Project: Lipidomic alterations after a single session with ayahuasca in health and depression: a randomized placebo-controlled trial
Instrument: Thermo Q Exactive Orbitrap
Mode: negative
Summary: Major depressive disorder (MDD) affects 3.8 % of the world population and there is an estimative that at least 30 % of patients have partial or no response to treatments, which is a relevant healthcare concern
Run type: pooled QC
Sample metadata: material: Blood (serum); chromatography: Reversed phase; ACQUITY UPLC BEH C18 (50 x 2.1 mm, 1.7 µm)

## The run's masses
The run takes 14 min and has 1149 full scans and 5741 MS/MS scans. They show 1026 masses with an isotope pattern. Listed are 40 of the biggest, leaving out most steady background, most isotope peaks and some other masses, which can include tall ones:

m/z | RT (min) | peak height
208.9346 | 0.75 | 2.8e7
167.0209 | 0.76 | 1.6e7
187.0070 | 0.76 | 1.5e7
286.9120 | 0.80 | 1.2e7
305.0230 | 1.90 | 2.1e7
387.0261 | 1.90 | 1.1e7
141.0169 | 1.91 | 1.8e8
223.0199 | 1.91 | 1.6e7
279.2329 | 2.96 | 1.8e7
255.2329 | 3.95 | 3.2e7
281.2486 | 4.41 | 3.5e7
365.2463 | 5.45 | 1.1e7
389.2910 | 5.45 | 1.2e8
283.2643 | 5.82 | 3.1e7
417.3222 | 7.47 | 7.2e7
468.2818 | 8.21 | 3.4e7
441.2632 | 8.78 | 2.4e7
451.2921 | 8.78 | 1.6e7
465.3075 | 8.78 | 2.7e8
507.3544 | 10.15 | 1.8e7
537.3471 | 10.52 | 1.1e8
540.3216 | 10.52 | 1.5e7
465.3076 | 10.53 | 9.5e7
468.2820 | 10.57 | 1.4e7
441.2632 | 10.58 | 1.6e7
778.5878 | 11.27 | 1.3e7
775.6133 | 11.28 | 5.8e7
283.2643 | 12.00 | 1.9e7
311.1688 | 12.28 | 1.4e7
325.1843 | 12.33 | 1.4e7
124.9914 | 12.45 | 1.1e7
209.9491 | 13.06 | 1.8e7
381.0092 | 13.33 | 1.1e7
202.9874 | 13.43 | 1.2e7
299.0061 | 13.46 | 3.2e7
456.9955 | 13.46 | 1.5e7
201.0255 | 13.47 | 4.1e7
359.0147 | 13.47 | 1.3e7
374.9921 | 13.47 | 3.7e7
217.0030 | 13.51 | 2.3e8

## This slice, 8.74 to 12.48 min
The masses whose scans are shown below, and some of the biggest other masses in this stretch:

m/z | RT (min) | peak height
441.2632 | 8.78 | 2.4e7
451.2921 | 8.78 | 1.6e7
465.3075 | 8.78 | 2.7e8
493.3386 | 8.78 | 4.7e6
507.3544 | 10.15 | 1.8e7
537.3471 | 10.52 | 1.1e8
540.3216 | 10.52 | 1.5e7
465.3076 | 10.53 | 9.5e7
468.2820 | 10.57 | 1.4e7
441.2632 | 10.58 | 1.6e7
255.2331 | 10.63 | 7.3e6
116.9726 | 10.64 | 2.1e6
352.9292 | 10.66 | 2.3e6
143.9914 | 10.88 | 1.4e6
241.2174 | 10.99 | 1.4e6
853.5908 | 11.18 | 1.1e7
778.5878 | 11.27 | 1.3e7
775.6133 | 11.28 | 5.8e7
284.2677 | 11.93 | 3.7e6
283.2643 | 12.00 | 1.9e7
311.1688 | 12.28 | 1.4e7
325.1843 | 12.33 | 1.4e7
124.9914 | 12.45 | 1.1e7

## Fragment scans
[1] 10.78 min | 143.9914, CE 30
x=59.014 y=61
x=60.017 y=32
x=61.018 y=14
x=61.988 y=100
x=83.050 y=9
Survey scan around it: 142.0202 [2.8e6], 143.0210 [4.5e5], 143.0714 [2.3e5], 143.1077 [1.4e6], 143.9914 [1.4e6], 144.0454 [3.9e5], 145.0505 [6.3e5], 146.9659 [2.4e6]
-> Reads as salt cluster ion (C2H3NO5Na-).

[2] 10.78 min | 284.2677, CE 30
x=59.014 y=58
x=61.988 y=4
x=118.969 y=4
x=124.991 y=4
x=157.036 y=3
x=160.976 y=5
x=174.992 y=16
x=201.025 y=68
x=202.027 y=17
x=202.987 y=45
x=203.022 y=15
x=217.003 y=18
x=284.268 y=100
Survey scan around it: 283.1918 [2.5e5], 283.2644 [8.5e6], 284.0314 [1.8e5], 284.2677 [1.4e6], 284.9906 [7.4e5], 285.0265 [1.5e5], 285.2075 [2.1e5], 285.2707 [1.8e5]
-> Ion formula C18H35O2-; adduct and structure open. What was isolated is the M+1 isotope of that ion.

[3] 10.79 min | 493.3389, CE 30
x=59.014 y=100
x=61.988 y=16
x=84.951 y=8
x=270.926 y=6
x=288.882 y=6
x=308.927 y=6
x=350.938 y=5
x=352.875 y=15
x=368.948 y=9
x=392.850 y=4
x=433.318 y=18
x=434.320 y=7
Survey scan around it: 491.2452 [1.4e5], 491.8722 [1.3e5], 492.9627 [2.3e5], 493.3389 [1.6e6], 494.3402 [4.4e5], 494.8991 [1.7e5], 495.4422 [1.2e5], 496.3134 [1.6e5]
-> Candidate ion formulas, none certain: C25H49O9-, score 0.48. Precursor loses C2H4O2 to 433.318. By mass alone: 59.014 C2H3O2-.

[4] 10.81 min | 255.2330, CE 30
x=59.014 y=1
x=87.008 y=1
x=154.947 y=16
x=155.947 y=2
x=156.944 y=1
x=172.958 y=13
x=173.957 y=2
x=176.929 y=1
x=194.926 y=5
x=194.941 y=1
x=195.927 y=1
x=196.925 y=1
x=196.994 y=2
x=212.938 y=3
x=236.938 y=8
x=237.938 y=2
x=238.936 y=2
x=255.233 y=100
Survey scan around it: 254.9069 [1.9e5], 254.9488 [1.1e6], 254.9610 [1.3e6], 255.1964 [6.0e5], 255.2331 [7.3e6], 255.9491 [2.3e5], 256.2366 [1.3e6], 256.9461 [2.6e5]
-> Ion formula C16H31O2-; adduct and structure open.

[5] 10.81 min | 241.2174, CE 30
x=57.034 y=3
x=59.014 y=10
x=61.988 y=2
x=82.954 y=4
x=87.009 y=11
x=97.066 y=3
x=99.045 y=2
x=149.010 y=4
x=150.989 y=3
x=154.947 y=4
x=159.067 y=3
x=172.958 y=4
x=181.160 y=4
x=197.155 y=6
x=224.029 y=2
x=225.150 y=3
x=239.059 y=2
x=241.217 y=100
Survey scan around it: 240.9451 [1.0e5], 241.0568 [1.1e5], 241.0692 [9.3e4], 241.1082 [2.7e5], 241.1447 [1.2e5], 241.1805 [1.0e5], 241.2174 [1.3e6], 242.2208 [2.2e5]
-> Ion formula C15H29O2-; adduct and structure open.

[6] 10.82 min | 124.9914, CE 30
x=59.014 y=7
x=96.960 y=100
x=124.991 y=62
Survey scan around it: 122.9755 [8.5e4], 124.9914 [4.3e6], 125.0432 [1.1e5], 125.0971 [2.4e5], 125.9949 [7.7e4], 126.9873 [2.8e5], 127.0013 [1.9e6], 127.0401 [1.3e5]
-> Likely Ethyl sulfate, CCOS(=O)(=O)O (C2H6O4S, [M-H]-). Class: Organic sulfuric acids and derivatives.
Fragment ions: 124.991 = precursor; 96.960 = HO4S- hydrogen sulfate; 59.014 = C2H3O2-
Structure candidates for C2H6O4S [M-H]-, most likely first: Ethyl sulfate, CCOS(=O)(=O)O, p=88%; not listed, p=12%

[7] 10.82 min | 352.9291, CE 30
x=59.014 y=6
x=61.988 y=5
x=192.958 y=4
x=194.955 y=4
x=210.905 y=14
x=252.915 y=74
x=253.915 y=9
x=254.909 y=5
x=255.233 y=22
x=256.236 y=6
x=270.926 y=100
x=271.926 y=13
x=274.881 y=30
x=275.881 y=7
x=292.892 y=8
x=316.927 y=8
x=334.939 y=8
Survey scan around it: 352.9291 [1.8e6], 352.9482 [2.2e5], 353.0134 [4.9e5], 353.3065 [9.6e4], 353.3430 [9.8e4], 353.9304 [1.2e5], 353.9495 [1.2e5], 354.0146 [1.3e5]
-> Likely inorganic or metal-containing ion.

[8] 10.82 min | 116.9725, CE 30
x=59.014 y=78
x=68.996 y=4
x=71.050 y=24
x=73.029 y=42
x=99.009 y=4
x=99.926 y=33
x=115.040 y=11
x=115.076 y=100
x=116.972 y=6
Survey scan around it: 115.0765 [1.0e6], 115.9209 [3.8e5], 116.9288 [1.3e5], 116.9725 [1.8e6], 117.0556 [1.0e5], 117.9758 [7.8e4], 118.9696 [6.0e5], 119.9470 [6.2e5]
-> No confident match or formula.

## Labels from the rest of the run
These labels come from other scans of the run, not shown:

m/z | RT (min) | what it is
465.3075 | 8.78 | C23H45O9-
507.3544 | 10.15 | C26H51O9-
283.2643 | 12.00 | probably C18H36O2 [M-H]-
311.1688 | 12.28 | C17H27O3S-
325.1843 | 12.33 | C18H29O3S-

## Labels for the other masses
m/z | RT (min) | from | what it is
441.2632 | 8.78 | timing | probably [M+Cl]- of the molecule that gives 465.3075 (C21H42O7)
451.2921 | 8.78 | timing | probably [M+HCOO]- of the molecule that gives 465.3075 (C21H42O7)
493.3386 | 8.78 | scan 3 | no label
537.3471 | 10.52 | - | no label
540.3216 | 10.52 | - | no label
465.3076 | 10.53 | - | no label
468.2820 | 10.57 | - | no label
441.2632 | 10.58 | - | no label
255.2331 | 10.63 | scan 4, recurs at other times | probably C16H31O2- (perhaps background, or a peak's tail)
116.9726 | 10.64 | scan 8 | no label
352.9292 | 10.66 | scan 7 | probably an inorganic or metal-containing ion
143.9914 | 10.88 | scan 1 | probably a salt cluster ion
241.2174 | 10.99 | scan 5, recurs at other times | probably C15H29O2- (perhaps background, or a peak's tail)
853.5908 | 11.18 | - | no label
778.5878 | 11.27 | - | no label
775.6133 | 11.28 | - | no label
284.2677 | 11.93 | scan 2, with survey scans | probably an isotope peak of 283.2643
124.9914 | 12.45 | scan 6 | likely Ethyl sulfate, C2H6O4S [M-H]-

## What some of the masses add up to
- At 8.78 min, 3 masses probably come from one molecule, C21H42O7: 465.3075 [M+CH3COO]-, 451.2921 [M+HCOO]- and 441.2632 [M+Cl]-.